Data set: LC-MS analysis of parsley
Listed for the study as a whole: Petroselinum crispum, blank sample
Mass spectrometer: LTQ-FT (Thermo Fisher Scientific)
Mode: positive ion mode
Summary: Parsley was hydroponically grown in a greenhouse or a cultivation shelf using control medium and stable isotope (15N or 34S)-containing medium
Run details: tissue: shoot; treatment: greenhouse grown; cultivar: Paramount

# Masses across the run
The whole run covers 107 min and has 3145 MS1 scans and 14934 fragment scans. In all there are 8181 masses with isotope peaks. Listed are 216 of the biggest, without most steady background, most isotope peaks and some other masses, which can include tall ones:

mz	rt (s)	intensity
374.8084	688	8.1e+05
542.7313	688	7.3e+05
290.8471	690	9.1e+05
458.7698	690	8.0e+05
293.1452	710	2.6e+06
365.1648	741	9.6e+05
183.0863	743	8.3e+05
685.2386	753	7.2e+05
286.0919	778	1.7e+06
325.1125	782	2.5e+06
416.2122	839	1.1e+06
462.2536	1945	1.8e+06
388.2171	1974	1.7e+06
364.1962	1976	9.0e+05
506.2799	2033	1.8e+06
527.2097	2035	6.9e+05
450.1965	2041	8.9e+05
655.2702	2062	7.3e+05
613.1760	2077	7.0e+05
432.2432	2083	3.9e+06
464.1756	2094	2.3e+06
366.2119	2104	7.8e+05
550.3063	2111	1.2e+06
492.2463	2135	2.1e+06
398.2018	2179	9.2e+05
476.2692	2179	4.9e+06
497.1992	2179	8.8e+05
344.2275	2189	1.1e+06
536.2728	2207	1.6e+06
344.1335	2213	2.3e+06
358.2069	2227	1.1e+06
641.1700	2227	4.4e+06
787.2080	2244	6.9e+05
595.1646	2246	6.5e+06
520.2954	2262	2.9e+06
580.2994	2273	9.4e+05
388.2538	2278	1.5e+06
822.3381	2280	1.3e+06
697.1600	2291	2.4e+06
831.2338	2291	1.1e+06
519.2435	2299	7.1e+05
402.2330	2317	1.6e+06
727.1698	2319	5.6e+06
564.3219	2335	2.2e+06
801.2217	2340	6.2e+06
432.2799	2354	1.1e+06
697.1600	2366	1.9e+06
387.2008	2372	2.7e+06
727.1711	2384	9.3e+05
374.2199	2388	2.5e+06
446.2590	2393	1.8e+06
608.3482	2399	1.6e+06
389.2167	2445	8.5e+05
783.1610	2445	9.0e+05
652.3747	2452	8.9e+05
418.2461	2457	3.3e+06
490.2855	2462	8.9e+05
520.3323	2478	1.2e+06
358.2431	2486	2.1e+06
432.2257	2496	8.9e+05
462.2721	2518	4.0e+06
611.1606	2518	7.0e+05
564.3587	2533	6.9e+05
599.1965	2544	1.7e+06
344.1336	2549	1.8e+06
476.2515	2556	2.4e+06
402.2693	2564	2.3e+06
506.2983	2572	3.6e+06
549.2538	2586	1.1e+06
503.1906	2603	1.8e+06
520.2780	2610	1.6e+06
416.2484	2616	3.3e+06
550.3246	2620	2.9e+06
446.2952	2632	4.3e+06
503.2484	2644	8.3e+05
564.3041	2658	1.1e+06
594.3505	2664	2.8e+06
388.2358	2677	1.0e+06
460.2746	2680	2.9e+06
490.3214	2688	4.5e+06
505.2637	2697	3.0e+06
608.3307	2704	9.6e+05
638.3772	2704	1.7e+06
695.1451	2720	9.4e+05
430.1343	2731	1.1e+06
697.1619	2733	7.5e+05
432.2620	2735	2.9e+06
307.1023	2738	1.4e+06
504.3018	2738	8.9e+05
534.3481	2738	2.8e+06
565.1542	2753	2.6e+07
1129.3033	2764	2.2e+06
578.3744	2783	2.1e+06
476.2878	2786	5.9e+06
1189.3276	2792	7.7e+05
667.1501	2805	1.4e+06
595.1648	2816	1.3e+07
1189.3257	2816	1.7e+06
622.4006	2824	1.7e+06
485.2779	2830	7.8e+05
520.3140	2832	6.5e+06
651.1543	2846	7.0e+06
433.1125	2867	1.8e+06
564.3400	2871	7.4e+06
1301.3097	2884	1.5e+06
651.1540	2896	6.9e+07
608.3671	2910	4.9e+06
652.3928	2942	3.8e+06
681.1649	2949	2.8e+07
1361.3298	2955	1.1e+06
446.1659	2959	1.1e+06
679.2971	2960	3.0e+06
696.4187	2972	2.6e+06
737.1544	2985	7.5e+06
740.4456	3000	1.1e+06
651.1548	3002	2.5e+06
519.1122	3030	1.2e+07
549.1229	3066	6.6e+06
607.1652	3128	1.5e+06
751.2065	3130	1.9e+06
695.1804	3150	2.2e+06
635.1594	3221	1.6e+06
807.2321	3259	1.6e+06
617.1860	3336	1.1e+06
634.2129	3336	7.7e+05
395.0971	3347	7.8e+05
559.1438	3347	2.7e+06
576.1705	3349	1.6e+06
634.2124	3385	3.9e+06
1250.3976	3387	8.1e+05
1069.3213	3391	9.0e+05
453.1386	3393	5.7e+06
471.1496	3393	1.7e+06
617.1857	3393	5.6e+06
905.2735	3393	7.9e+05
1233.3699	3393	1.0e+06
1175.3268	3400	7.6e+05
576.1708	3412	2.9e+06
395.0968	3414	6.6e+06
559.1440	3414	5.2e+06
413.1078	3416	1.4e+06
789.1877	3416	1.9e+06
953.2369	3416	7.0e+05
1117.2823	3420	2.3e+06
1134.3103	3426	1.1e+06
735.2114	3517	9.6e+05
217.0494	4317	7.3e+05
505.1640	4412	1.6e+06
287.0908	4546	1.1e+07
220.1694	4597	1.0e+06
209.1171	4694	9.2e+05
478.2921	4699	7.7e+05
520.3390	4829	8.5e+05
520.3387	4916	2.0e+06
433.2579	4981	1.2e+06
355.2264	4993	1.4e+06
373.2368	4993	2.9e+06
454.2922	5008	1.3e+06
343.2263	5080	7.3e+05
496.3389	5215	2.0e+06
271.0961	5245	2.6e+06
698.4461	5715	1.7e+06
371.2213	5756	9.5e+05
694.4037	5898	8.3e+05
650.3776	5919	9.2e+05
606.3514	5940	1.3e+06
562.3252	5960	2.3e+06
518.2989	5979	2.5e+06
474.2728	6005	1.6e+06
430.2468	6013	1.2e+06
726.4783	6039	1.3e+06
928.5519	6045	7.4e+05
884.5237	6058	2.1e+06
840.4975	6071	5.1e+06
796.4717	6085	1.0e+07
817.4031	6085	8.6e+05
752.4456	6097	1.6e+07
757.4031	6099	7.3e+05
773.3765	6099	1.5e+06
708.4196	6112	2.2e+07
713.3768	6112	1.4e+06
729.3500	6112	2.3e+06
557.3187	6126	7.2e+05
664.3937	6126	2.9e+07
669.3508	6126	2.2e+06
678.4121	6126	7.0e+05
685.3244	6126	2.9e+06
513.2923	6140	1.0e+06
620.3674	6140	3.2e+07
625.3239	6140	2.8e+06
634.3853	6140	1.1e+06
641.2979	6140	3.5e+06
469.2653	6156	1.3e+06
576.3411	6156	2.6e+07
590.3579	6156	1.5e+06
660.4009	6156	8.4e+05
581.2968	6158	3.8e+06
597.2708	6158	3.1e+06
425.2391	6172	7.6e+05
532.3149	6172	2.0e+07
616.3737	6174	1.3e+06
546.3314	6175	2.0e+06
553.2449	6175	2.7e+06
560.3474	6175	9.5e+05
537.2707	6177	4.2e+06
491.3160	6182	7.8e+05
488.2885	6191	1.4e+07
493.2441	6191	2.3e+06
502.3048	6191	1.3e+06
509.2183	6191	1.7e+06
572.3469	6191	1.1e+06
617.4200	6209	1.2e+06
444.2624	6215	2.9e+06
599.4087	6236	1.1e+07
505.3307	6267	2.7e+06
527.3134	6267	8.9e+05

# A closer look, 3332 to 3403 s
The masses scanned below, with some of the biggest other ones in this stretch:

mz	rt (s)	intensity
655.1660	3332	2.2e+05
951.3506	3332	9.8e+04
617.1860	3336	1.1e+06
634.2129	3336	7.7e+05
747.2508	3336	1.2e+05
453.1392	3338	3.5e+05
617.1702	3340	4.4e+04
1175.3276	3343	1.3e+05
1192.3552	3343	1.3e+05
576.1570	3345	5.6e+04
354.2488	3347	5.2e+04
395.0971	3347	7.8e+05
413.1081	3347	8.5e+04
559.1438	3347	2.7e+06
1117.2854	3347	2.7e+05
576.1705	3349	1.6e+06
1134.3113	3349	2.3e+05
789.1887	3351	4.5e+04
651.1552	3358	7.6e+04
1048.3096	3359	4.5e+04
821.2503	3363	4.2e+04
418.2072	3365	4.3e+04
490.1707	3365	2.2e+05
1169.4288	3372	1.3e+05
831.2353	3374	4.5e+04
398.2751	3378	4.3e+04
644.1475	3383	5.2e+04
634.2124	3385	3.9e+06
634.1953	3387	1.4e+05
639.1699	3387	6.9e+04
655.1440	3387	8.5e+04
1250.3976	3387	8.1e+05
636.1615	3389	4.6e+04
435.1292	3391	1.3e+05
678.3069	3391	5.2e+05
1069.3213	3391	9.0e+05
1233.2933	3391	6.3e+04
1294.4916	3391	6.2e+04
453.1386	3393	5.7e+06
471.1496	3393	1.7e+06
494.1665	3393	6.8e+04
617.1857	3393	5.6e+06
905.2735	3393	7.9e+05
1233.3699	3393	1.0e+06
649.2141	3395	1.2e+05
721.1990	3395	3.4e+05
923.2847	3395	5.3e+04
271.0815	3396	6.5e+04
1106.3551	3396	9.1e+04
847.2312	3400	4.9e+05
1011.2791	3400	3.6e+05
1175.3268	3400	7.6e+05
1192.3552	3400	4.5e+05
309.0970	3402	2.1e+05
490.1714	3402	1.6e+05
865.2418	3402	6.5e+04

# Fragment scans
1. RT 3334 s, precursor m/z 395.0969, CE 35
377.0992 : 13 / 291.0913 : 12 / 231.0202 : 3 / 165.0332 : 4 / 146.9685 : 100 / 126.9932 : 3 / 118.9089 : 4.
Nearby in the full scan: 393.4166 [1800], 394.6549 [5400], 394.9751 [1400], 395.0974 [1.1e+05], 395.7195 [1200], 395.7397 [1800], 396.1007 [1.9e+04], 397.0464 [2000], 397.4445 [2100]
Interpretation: Composition C18H19O10+; not identified further. This scan alone may not settle the call. Some main peaks are unassigned, so the spectrum may be mixed.

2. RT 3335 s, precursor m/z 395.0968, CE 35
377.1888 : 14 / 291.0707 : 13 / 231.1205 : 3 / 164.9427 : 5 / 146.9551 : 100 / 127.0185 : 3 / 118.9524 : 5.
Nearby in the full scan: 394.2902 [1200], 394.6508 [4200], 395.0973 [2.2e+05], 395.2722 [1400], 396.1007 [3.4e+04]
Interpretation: Composition C18H19O10+; not identified further. This scan alone may not settle the call. Some main peaks are unassigned, so the spectrum may be mixed.

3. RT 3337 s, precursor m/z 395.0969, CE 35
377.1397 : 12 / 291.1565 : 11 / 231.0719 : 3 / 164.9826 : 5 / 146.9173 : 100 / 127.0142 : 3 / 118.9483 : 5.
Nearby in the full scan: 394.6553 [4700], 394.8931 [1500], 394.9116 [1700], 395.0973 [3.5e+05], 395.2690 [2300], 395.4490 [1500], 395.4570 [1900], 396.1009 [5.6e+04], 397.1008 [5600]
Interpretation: Composition C18H19O10+; not identified further. This scan alone may not settle the call. Some main peaks are unassigned, so the spectrum may be mixed.

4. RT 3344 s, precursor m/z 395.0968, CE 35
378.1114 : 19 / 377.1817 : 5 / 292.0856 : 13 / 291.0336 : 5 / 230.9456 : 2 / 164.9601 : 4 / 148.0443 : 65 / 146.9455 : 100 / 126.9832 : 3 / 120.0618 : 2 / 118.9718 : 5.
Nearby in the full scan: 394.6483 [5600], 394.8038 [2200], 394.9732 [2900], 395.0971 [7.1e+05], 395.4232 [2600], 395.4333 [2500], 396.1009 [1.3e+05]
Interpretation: Composition C18H19O10+; not identified further. This scan alone may not settle the call. Some main peaks are unassigned, so the spectrum may be mixed.

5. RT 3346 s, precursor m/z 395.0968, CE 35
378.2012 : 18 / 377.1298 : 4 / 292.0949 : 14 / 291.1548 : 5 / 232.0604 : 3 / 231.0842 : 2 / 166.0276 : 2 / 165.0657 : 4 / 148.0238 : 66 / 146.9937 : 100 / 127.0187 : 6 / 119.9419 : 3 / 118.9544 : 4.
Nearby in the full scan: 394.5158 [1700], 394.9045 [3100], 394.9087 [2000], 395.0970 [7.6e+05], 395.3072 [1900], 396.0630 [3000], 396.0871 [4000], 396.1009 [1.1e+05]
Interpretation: Composition C18H19O10+; not identified further. This scan alone may not settle the call.

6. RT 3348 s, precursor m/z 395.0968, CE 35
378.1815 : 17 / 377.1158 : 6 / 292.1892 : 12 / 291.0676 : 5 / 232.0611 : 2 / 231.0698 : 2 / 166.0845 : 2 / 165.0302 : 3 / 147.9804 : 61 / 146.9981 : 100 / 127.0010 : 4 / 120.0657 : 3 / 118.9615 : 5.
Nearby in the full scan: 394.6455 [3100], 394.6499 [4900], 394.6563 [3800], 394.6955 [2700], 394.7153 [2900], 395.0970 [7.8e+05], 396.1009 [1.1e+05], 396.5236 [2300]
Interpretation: Composition C18H19O10+; not identified further. This scan alone may not settle the call. Some main peaks are unassigned, so the spectrum may be mixed.

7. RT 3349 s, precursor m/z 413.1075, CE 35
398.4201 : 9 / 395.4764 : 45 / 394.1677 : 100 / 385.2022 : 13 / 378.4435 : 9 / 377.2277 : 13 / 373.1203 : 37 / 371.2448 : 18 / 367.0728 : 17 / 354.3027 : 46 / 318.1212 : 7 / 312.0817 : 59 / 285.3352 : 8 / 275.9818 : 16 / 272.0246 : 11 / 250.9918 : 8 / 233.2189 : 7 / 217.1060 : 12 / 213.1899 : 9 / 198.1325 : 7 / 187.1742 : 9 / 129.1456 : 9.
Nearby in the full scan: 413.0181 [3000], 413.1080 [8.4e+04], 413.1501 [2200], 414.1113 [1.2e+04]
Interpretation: Tentative composition C18H21O11+. Another ion of the same compound would help confirm this. Some main peaks are unassigned, so the spectrum may be mixed.

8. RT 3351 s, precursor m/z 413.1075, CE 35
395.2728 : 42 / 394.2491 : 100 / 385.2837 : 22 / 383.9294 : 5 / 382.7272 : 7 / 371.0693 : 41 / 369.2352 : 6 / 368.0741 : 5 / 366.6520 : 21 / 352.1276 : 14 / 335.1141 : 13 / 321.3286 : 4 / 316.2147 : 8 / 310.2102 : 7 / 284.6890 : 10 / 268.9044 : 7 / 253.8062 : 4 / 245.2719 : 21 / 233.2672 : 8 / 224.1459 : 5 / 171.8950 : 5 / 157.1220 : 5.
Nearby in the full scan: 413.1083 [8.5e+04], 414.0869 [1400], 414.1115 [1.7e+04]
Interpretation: Tentative composition C18H21O11+. Another ion of the same compound would help confirm this. Some main peaks are unassigned, so the spectrum may be mixed.

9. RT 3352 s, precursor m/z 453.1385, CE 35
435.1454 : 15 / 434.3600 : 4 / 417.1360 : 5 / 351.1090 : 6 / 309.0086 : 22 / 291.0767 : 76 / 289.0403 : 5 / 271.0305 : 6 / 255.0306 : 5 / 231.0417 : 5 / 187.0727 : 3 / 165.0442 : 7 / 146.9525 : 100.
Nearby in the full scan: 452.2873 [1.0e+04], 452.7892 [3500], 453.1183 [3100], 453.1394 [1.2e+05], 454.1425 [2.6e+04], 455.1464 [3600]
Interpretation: Composition C21H25O11+; not identified further. This scan alone may not settle the call. Some main peaks are unassigned, so the spectrum may be mixed.

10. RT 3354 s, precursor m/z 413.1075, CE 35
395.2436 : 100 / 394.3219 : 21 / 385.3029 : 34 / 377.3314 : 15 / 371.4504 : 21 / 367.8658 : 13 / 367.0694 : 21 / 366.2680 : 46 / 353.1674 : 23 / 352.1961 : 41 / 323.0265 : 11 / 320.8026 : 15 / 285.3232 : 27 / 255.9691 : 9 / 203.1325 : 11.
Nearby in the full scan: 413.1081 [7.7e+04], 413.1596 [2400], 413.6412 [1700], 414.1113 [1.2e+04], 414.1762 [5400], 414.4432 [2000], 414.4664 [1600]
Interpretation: Tentative composition C18H21O11+. Another ion of the same compound would help confirm this. Some main peaks are unassigned, so the spectrum may be mixed.

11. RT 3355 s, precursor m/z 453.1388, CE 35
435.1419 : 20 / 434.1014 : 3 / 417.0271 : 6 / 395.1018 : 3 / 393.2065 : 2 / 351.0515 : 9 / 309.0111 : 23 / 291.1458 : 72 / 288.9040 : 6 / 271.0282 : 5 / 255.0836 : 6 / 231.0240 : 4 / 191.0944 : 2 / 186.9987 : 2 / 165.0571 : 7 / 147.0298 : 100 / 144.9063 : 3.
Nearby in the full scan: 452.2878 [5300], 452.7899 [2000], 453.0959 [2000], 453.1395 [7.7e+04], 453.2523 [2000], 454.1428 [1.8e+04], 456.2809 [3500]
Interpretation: Composition C21H25O11+; not identified further. This scan alone may not settle the call.

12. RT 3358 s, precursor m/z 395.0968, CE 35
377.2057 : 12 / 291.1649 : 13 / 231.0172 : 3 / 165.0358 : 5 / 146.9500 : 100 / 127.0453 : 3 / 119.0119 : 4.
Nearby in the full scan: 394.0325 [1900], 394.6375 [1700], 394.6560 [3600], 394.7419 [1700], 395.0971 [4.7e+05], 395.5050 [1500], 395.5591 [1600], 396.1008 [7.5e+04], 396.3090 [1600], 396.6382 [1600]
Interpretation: Composition C18H19O10+; not identified further. This scan alone may not settle the call. Some main peaks are unassigned, so the spectrum may be mixed.

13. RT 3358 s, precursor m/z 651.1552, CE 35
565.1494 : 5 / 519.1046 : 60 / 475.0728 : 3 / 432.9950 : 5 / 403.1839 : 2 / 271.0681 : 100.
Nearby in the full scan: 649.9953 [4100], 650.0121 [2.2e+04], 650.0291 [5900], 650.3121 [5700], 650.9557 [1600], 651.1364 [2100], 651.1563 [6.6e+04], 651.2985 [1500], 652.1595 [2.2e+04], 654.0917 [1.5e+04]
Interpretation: Candidate ion formulas, none certain: C37H26F3N2O4S+, score 0.39.

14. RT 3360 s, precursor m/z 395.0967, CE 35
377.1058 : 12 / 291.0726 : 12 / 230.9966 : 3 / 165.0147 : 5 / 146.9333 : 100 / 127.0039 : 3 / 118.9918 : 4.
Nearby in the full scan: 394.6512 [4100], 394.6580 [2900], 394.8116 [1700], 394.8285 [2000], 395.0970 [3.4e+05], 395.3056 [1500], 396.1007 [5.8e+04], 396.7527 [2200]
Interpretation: Composition C18H19O10+; not identified further. This scan alone may not settle the call. Some main peaks are unassigned, so the spectrum may be mixed.

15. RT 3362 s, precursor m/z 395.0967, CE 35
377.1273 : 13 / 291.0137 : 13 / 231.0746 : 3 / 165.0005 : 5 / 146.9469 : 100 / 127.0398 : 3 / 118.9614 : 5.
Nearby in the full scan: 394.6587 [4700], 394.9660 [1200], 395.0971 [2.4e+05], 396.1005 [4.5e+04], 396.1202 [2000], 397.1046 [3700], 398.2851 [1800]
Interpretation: Composition C18H19O10+; not identified further. This scan alone may not settle the call. Some main peaks are unassigned, so the spectrum may be mixed.

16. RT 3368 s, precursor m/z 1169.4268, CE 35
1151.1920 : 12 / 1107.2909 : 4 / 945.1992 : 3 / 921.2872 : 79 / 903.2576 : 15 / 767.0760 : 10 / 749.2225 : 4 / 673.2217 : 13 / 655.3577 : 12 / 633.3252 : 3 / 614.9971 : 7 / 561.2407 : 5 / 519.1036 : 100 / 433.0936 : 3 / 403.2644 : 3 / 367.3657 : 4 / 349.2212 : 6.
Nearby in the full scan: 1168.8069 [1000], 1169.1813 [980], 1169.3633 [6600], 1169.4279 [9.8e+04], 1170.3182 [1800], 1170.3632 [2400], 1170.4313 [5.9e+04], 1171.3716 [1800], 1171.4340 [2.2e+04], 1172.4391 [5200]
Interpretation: Peaks explained: 921.2872 C39H53O25+, 673.2217 C26H41O20+. Tentative composition C54H73O28+.

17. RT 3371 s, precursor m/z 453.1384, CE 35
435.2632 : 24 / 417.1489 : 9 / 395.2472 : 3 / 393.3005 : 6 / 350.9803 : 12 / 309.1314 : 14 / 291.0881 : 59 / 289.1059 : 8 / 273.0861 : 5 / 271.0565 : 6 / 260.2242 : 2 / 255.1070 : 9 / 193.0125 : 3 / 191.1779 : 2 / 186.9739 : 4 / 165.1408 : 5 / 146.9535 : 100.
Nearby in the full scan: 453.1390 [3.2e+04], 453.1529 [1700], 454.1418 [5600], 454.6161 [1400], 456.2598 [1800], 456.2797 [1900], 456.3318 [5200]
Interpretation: Composition C21H25O11+; not identified further. This scan alone may not settle the call. Some main peaks are unassigned, so the spectrum may be mixed.

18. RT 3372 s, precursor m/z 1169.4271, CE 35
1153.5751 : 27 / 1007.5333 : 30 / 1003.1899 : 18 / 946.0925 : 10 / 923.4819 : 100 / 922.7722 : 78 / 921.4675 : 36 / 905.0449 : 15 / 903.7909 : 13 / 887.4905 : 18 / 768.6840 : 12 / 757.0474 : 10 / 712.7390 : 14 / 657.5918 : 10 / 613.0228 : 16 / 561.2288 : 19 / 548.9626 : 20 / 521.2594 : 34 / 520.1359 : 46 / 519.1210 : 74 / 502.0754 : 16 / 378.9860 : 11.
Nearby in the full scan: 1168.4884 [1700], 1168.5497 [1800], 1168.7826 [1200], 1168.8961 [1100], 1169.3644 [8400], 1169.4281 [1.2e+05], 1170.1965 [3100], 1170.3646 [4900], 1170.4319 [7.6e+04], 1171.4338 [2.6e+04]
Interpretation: Tentative composition C54H73O28+. Some main peaks are unassigned, so the spectrum may be mixed.

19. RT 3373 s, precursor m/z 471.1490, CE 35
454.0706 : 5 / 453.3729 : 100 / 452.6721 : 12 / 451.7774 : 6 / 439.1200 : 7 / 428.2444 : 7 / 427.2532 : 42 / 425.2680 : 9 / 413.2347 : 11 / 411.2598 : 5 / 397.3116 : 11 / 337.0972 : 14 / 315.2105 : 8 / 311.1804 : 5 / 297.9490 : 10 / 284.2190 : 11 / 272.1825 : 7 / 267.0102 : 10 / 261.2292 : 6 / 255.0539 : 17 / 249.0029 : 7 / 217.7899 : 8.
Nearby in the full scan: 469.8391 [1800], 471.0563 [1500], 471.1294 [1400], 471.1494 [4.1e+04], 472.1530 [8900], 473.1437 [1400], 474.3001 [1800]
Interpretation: Tentative composition C21H27O12+. Another ion of the same compound would help confirm this. Some main peaks are unassigned, so the spectrum may be mixed.

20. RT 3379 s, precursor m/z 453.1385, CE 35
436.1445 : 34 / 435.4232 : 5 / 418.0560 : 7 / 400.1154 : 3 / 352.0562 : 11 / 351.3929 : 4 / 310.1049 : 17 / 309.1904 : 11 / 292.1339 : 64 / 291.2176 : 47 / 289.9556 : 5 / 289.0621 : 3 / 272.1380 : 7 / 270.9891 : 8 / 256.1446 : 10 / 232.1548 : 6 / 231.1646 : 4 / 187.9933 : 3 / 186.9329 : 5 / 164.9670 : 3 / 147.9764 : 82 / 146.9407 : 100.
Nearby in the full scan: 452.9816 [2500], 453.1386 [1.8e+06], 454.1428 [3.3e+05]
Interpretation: Composition C21H25O11+; not identified further. This scan alone may not settle the call. Some main peaks are unassigned, so the spectrum may be mixed.

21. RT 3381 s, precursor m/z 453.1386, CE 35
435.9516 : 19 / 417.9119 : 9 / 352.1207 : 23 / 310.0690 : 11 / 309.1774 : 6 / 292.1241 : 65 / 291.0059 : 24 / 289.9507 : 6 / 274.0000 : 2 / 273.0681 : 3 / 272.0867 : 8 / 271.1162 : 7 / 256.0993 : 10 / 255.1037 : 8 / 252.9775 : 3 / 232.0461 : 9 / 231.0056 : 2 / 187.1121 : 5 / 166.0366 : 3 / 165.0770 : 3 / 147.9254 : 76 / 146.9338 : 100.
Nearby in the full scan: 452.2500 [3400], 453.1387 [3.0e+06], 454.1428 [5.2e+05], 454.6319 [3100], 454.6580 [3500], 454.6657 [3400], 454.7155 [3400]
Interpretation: Tentative composition C21H25O11+. This scan alone may not settle the call. Some main peaks are unassigned, so the spectrum may be mixed.

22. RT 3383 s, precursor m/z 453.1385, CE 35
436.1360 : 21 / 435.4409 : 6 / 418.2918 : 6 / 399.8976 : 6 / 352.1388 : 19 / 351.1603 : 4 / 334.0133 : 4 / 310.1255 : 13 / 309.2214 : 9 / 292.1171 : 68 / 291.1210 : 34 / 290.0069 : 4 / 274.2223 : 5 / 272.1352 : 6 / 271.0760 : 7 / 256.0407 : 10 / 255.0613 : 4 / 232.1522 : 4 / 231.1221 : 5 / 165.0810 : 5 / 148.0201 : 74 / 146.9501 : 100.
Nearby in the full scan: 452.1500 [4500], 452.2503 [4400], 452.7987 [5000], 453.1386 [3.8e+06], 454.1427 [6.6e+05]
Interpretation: Tentative composition C21H25O11+. This scan alone may not settle the call.

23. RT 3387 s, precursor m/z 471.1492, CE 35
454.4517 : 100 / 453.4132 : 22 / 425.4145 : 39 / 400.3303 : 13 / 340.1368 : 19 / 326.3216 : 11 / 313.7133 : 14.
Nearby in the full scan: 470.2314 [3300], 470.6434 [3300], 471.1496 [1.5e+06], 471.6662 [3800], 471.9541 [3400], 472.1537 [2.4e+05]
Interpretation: Tentative composition C21H27O12+. Another ion of the same compound would help confirm this. Some main peaks are unassigned, so the spectrum may be mixed.

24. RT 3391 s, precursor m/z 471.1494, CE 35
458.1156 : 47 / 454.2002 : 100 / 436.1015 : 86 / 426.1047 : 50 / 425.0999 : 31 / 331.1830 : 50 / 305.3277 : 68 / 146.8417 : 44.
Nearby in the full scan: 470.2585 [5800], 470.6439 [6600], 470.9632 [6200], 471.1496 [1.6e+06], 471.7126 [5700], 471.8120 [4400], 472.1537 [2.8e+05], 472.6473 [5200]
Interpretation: Tentative composition C21H27O12+. Another ion of the same compound would help confirm this. Some main peaks are unassigned, so the spectrum may be mixed.

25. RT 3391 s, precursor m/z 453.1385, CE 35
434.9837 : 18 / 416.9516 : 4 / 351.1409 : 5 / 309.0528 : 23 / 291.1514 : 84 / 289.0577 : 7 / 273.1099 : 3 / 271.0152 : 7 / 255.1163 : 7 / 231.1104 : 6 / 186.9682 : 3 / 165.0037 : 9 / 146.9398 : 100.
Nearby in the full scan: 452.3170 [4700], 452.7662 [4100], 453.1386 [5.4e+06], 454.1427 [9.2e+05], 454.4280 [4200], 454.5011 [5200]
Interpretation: Tentative composition C21H25O11+. This scan alone may not settle the call. Some main peaks are unassigned, so the spectrum may be mixed.

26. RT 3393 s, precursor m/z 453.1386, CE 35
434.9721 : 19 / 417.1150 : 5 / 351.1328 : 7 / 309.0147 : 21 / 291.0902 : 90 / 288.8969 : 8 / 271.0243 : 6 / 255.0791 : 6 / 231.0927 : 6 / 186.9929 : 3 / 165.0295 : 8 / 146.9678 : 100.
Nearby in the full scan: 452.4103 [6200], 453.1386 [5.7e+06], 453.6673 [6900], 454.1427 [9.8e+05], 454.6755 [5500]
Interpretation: Composition C21H25O11+; not identified further. This scan alone may not settle the call. Some main peaks are unassigned, so the spectrum may be mixed.

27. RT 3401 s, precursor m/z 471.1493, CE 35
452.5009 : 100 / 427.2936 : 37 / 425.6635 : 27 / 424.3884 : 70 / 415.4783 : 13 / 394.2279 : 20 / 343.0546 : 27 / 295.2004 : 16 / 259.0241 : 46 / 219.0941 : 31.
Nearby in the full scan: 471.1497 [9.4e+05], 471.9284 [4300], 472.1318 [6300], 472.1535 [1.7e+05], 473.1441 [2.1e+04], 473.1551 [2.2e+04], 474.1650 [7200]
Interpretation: Tentative composition C21H27O12+. Another ion of the same compound would help confirm this. Some main peaks are unassigned, so the spectrum may be mixed.

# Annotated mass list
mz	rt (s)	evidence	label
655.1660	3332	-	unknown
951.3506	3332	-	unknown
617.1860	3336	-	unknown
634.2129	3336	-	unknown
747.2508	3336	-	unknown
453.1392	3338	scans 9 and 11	probably C21H25O11+ (the spectrum may be mixed)
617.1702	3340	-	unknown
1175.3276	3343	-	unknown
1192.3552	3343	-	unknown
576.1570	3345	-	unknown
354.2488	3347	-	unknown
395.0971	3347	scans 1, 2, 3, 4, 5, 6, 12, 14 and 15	probably C18H19O10+ (the spectrum may be mixed)
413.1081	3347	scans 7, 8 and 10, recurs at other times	tentatively C18H21O11+ (the spectrum may be mixed) (perhaps background, or a peak's tail)
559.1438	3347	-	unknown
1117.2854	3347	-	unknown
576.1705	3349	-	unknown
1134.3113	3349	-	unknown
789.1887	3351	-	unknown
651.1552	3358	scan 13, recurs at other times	unknown (perhaps background, or a peak's tail)
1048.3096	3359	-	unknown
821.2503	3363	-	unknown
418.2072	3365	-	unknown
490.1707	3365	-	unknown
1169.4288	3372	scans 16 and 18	tentatively C54H73O28+
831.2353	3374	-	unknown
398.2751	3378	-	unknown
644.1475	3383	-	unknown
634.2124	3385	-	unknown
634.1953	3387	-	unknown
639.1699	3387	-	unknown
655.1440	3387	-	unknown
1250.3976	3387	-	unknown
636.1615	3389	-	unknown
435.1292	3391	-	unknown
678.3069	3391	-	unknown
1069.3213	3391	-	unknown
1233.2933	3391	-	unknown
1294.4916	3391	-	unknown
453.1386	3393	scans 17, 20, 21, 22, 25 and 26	probably C21H25O11+ (the spectrum may be mixed)
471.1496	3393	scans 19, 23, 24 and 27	tentatively C21H27O12+ (the spectrum may be mixed)
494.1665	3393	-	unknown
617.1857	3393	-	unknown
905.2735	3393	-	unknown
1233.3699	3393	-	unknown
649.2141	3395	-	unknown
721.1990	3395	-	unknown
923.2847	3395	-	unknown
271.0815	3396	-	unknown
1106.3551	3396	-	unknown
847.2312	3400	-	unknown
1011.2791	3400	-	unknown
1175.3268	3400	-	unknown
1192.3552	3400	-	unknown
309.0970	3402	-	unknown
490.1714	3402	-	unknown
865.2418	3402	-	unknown